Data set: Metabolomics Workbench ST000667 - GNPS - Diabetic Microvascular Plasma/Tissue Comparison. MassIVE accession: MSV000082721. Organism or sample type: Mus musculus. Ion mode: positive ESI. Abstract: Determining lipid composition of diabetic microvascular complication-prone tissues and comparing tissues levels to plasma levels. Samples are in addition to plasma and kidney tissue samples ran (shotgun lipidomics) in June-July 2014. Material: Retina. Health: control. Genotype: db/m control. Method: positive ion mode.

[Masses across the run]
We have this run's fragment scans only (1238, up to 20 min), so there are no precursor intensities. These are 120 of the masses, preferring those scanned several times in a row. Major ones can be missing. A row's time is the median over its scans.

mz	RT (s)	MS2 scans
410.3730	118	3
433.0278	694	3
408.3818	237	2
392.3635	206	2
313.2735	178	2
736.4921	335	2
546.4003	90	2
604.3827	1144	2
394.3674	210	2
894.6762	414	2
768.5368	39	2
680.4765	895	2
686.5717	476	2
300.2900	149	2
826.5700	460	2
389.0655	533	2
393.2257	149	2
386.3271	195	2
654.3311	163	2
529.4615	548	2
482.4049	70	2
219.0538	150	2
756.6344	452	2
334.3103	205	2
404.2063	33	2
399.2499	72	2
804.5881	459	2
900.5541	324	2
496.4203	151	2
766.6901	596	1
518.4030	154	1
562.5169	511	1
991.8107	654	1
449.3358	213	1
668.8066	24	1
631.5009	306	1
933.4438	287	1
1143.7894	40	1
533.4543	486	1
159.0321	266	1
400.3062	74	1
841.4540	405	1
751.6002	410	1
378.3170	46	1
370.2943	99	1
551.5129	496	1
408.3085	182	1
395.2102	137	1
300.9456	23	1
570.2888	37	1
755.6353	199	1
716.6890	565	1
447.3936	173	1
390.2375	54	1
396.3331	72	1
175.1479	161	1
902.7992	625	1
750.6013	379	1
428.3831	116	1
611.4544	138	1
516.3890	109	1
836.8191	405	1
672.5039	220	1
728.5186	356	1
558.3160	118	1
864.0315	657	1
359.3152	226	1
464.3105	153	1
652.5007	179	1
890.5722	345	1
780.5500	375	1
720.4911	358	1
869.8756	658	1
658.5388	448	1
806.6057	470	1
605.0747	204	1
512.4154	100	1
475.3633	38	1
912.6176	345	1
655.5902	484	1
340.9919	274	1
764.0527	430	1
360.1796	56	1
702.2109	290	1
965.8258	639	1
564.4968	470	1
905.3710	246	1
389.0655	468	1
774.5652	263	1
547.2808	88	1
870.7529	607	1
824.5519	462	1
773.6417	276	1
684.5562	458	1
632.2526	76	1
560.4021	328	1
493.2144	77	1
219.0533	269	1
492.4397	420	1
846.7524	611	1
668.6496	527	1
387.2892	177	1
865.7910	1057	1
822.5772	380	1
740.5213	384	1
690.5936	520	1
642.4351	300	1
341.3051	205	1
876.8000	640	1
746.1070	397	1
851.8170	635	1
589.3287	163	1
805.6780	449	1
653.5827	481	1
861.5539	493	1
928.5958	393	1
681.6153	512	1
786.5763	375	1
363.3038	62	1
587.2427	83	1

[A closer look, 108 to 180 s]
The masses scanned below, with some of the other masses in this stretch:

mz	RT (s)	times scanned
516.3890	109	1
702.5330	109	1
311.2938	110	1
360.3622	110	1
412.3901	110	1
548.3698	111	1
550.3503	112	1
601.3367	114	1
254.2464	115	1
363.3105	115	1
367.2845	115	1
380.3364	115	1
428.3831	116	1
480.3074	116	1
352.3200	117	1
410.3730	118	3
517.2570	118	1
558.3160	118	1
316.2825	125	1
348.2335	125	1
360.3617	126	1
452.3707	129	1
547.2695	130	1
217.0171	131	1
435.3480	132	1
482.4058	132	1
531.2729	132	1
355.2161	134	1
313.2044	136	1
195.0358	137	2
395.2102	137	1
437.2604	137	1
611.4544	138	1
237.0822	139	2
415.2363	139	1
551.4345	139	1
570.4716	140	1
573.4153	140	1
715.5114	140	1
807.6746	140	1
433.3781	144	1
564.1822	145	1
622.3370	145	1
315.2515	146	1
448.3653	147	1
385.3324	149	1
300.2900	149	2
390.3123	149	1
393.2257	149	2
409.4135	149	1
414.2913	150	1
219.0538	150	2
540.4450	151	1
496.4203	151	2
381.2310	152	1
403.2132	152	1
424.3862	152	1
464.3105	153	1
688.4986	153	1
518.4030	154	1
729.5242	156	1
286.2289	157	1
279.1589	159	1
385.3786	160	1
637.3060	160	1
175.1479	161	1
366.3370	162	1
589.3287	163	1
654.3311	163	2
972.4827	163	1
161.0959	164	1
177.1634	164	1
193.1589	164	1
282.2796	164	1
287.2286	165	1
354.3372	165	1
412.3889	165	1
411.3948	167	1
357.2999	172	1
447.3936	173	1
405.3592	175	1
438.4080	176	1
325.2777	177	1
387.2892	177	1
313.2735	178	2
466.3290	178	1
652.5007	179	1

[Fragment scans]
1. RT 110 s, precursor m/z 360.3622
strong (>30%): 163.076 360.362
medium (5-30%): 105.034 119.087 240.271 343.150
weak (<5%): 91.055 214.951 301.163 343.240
Ion formula C25H46N+; adduct and structure open. This scan alone may not settle the call.

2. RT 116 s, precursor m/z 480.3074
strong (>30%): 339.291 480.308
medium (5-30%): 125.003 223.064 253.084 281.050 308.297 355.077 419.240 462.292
lysophosphatidylethanolamine; LPE 18:1; C23H46NO7P; [M+H]+. Double-bond position and branching are not determined.
Peaks:
- 253.084 = C9H18O6P+
- 339.291 = C21H39O3+
- 480.308 = C23H47NO7P+ precursor

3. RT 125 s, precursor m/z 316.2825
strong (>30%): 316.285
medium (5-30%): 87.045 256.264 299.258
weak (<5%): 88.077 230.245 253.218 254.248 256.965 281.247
Ion formula C18H38NO3+; adduct and structure open. Confidence 1.00.
Structure candidates for C18H37NO3 [M+H]+, most likely first:
- 2-[dodecyl(2-hydroxyethyl)amino]ethyl acetate, CCCCCCCCCCCCN(CCO)CCOC(C)=O, p=0.26
- other, p=0.74
Peaks:
- 254.248 = C16H32NO+ loss of C2H6O2
- 256.264 = C16H34NO+ loss of C2H4O2
- 281.247 = C18H33O2+ loss of H2O + NH3
- 299.258 = C18H35O3+ loss of NH3
- 316.285 = C18H38NO3+ precursor

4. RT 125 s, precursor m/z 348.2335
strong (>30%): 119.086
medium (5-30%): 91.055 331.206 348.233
C24H30NO+; most likely C24H26O as [M+NH4]+. No structure assigned. Confidence 0.90.
Structure candidates for C24H26O [M+NH4]+, most likely first:
- 2,4-Bis(1-methyl-1-phenylethyl)phenol, CC(C)(c1ccccc1)c1ccc(O)c(C(C)(C)c2ccccc2)c1, p=0.18
- 3,5-bis(2-phenylpropan-2-yl)phenol, CC(C)(c1ccccc1)c1cc(O)cc(C(C)(C)c2ccccc2)c1, p=0.03
- other, p=0.79
Peaks:
- 91.055 = C7H7+
- 119.086 = C9H11+
- 331.206 = C24H27O+ loss of NH3
- 348.233 = C24H30NO+ precursor

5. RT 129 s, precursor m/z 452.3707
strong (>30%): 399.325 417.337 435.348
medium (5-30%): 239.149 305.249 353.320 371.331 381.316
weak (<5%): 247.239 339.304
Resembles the [M+NH4]+ spectrum of cholestan-6-oxo-3,5-diol (LMST01010126) (CC(C)CCCC(C)C1CCC2C3CC(=O)C4(O)CC(O)CCC4(C)C3CCC12C, m/z 436.3785); the precursor differs by +O. Ion C27H50NO4+, neutral C27H46O4. Treat the relationship as a lead only.
Peaks:
- 371.331 = C26H43O+
- 381.316 = C27H41O+
- 399.325 = C27H43O2+ loss of 2 H2O + NH3
- 417.337 = C27H45O3+ loss of H2O + NH3
- 435.348 = C27H47O4+ loss of NH3

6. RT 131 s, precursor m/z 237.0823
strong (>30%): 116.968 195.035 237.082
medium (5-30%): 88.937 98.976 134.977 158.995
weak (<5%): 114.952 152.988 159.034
Reads as inorganic or metal-containing ion. Confidence 0.93.

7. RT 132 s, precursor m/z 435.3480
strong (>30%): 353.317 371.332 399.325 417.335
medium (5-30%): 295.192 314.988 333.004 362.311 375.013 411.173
Candidate ion formulas, none certain: C27H47O4+ 0.70. If C27H47O4+: fragments: 417.335 C27H45O3+, 399.325 C27H43O2+, 371.332 C26H43O+, 295.192 C17H27O4+. Neutral losses: CH2O2 + H2O to 371.332.

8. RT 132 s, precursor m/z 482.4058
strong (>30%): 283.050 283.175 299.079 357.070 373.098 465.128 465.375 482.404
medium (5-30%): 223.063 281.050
C25H56NO7+; most likely C25H52O7 as [M+NH4]+. No structure assigned.

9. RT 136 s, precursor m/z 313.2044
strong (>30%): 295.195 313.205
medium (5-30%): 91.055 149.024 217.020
Candidate ion formulas, none certain: C16H30N2O2P+ 0.12. Neutral losses: H2O to 295.195. By mass alone: 91.055 C7H7+.

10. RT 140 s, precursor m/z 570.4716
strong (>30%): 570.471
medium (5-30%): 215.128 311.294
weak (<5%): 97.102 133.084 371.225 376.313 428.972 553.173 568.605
Candidate ion formulas, none certain: C33H64NO6+ 0.54. If C33H64NO6+: peaks explained: 311.294 C20H39O2+, 215.128 C11H19O4+, 97.102 C7H13+.

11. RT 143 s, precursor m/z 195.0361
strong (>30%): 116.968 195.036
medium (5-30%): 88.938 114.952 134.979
Reads as inorganic or metal-containing ion. Confidence 0.80.

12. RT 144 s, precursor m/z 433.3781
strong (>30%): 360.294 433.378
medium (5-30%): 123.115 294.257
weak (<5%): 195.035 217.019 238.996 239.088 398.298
Tentative composition C27H49N2O2+. This scan alone may not settle the call.

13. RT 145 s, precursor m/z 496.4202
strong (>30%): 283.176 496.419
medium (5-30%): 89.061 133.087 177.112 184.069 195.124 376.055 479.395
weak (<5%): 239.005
Tentative composition C26H58NO7+. This scan alone may not settle the call. Confidence 0.72.
Structure candidates for C26H54O7 [M+NH4]+, most likely first:
- 3,6,9,12,15,18-Hexaoxadotriacontan-1-ol, CCCCCCCCCCCCCCOCCOCCOCCOCCOCCOCCO, p=0.24
- other, p=0.76
Peaks:
- 195.124 = C8H19O5+
- 283.176 = C12H27O7+
- 479.395 = C26H55O7+ loss of NH3
- 496.419 = C26H58NO7+ precursor

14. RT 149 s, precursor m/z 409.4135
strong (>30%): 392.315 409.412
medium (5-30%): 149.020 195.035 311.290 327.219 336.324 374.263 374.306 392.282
No annotation.

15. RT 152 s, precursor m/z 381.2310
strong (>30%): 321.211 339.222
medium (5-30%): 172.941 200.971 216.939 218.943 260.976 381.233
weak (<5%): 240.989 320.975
Neutral losses: C2H2O to 339.222, C2H4O2 to 321.211.

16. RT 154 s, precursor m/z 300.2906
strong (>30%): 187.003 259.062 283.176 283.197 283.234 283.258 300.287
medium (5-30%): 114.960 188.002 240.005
Tentative composition C18H38NO2+. This scan alone may not settle the call. Some main peaks are unassigned, so the spectrum may be mixed.

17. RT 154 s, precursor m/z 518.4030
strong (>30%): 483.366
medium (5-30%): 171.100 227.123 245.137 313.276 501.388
Tentative composition C28H56NO7+.
Peaks:
- 313.276 = C19H37O3+
- 483.366 = C28H51O6+ loss of H2O + NH3

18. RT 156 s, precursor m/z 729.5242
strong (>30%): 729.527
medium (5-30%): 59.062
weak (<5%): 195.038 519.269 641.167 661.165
Ion formula C39H73N2O10+; adduct and structure open. This ion alone may not settle the call.

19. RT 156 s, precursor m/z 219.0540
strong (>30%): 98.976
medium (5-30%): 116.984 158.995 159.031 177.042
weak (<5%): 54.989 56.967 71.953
Reads as metal adduct ion. Confidence 0.60.

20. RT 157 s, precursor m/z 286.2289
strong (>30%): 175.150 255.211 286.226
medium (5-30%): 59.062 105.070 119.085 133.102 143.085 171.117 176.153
By mass alone: 171.117 C13H15+, 119.085 C9H11+, 105.070 C8H9+.

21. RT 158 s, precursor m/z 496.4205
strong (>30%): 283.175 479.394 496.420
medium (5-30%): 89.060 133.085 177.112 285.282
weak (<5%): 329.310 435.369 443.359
C26H58NO7+; most likely C26H54O7 as [M+NH4]+. No structure assigned. Confidence 0.99. Class: Organooxygen compounds.
Structure candidates for C26H54O7 [M+NH4]+, most likely first:
- 3,6,9,12,15,18-Hexaoxadotriacontan-1-ol, CCCCCCCCCCCCCCOCCOCCOCCOCCOCCOCCO, p=0.59
- other, p=0.41
Peaks:
- 283.175 = C12H27O7+
- 479.394 = C26H55O7+ loss of NH3
- 496.420 = C26H58NO7+ precursor

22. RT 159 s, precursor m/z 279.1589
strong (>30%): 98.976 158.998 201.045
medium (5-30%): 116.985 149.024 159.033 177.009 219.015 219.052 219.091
Reads as calcium adduct ion (CaC10H27N2O4+). Confidence 0.73.

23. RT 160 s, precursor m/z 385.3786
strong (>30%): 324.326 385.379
Tentative composition C23H49N2O2+. Confidence 0.69.
Peaks:
- 324.326 = C21H42NO+ loss of C2H7NO
- 385.379 = C23H49N2O2+ precursor

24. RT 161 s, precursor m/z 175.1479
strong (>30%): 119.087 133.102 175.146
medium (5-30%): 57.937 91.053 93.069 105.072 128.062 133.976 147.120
Neutral losses: C3H6 to 133.102, C4H8 to 119.087. By mass alone: 133.102 C10H13+, 93.069 C7H9+.

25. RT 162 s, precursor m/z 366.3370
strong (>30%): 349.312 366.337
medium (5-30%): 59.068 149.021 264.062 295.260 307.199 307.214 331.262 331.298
Tentative composition C23H44NO2+. Confidence 0.53.
Peaks:
- 349.312 = C23H41O2+ loss of NH3
- 366.337 = C23H44NO2+ precursor

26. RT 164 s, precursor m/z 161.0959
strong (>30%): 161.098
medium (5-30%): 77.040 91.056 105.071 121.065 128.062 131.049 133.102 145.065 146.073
Ion formula C11H13O+; adduct and structure open. Confidence 1.00.
Structure candidates, most likely first:
- 2,8-dimethyl-3,4-dihydro-2H-chromen-4-ol, Cc1cccc2c1OC(C)CC2O as [M+H-H2O]+, p=0.04
- 2,6-dimethyl-2H-chromene, Cc1ccc2c(c1)C=CC(C)O2 as [M+H]+, p=0.03
- 2,7-dimethyl-2H-chromene, Cc1ccc2c(c1)OC(C)C=C2 as [M+H]+, p=0.03
- Cc1ccc2c(c1)C(O)C(C)CO2 as [M+H-H2O]+ (in silico), p=0.03
- other, p=0.87
Peaks:
- 105.071 = C8H9+ loss of C3H4O
- 121.065 = C8H9O+ loss of C3H4
- 128.062 = C10H8+•
- 131.049 = C9H7O+ loss of C2H6
- 133.102 = C10H13+ loss of CO
- 145.065 = C10H9O+ loss of CH4
- 146.073 = C10H10O+•
- 161.098 = C11H13O+ precursor

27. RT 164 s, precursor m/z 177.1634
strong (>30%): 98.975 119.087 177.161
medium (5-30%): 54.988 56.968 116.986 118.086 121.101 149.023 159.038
Neutral losses: C4H8 to 121.101. By mass alone: 121.101 C9H13+.

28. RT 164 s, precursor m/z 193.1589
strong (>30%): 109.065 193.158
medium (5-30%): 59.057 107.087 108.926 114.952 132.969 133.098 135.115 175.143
Ion formula C13H21O+; adduct and structure open.

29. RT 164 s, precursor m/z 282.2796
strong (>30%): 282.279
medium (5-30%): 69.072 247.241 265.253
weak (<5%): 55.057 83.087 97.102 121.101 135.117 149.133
Lipid FA 18:1 amide (C18H35NO, [M+H]+); chains and positions are not fixed. Confidence 0.90.
Peaks:
- 97.102 = C7H13+
- 121.101 = C9H13+
- 135.117 = C10H15+
- 149.133 = C11H17+
- 247.241 = C18H31+ loss of H2O + NH3
- 265.253 = C18H33O+ loss of NH3
- 282.279 = C18H36NO+ precursor

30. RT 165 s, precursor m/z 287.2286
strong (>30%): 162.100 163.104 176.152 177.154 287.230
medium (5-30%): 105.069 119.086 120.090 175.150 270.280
Unknown.

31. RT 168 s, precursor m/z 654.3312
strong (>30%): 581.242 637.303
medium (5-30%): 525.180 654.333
Tentatively CC(C)(C)c1ccc(OP2(=O)OCC3(CO2)COP(=O)(Oc2ccc(C(C)(C)C)cc2C(C)(C)C)OC3)c(C(C)(C)C)c1 (C33H50O8P2, [M+NH4]+). Confidence 0.50.
Structure candidates for C33H50O8P2 [M+NH4]+, most likely first:
- CC(C)(C)c1ccc(OP2(=O)OCC3(CO2)COP(=O)(Oc2ccc(C(C)(C)C)cc2C(C)(C)C)OC3)c(C(C)(C)C)c1, p=0.50
- other, p=0.50
Peaks:
- 525.180 = C25H35O8P2+
- 581.242 = C29H43O8P2+ loss of C4H11N
- 637.303 = C33H51O8P2+ loss of NH3
- 654.333 = C33H54NO8P2+ precursor

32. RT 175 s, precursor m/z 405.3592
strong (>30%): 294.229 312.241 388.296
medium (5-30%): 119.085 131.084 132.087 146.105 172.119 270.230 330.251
By mass alone: 172.119 C6H14N5O+.

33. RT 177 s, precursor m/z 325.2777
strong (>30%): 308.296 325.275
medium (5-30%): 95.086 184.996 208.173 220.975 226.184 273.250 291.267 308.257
By mass alone: 95.086 C7H11+.

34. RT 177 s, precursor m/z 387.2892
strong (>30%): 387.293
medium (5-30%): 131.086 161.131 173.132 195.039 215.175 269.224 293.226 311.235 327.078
By mass alone: 173.132 C13H17+, 131.086 C10H11+.

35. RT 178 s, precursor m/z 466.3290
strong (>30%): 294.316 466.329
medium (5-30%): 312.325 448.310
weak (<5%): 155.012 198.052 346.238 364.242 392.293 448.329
C23H49NO6P+; most likely C23H48NO6P as [M+H]+. No structure assigned. Confidence 0.91.
Structure candidates for C23H48NO6P [M+H]+, most likely first:
- CCCCCCCCC=CCCCCCCCCNCCOP(=O)(O)OCC(O)CO (in silico), p=0.12
- CCCCCCCCC=CCCCCCCCCC(CN)OP(=O)(O)OCC(O)CO, p=0.05
- other, p=0.83
Peaks:
- 198.052 = C5H13NO5P+
- 294.316 = C20H40N+
- 312.325 = C20H42NO+
- 392.293 = C20H43NO4P+ loss of C3H6O2
- 466.329 = C23H49NO6P+ precursor

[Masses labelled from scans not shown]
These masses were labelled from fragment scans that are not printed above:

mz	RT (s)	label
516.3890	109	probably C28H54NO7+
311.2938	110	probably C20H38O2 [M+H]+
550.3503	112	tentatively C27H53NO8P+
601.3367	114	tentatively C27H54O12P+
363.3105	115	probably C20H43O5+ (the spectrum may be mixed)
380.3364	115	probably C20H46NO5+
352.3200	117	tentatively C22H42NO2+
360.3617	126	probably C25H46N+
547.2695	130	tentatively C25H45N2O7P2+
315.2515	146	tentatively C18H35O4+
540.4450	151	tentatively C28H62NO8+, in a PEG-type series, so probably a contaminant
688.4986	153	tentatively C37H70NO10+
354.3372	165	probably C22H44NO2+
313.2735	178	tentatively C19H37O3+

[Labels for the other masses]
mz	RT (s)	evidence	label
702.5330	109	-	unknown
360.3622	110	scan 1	probably C25H46N+
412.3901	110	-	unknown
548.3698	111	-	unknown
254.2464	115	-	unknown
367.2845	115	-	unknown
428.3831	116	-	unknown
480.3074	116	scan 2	LPE 18:1, C23H46NO7P [M+H]+
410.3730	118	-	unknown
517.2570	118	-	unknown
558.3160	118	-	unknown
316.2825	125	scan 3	C18H38NO3+
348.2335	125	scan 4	probably C24H26O [M+NH4]+
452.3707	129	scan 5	probably C27H46O4 [M+NH4]+
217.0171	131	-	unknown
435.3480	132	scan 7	unknown
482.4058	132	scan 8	probably C25H52O7 [M+NH4]+
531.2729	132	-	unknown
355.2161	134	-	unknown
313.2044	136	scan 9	unknown
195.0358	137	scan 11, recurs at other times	probably an inorganic or metal-containing ion (perhaps background, or a peak's tail)
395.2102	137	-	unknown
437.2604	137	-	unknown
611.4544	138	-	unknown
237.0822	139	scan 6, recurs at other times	probably an inorganic or metal-containing ion (perhaps background, or a peak's tail)
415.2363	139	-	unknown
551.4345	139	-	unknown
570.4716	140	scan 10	unknown
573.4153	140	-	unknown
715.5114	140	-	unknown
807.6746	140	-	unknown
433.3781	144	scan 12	tentatively C27H49N2O2+
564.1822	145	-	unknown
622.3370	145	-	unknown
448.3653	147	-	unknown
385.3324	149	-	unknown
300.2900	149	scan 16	tentatively C18H38NO2+ (the spectrum may be mixed)
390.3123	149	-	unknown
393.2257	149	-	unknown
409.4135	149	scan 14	unknown
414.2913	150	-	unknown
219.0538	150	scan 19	probably a metal adduct ion
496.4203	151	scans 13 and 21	probably C26H54O7 [M+NH4]+, in a PEG-type series, so probably a contaminant
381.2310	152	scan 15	unknown
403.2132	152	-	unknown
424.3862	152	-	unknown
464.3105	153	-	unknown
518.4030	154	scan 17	tentatively C28H56NO7+
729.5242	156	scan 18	probably C39H73N2O10+
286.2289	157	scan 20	unknown
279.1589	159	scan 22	probably a calcium adduct ion
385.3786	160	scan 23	tentatively C23H49N2O2+
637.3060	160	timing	probably [M+H]+ of the molecule that gives 654.3311 (C33H50O8P2), usually a lab contaminant
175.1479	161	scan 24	unknown
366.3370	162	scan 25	tentatively C23H44NO2+
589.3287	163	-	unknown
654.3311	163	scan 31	tentatively CC(C)(C)c1ccc(OP2(=O)OCC3(CO2)COP(=O)(Oc2ccc(C(C)(C)C)cc2C(C)(C)C)OC3)c(C(C)(C)C)c1, C33H50O8P2 [M+NH4]+, usually a lab contaminant
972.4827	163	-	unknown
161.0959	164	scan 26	C11H13O+
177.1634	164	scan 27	unknown
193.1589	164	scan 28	probably C13H21O+
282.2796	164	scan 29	FA 18:1 amide, C18H35NO [M+H]+, usually a lab contaminant
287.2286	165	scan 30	unknown
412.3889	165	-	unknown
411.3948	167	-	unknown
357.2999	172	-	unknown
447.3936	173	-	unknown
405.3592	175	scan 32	unknown
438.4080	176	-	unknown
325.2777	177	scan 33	unknown
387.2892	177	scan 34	unknown
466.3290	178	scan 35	probably C23H48NO6P [M+H]+
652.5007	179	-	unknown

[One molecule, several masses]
- At 163 s, 2 masses probably come from one molecule, tentatively CC(C)(C)c1ccc(OP2(=O)OCC3(CO2)COP(=O)(Oc2ccc(C(C)(C)C)cc2C(C)(C)C)OC3)c(C(C)(C)C)c1 (C33H50O8P2), usually a lab contaminant: 654.3311 [M+NH4]+ and 637.3060 [M+H]+.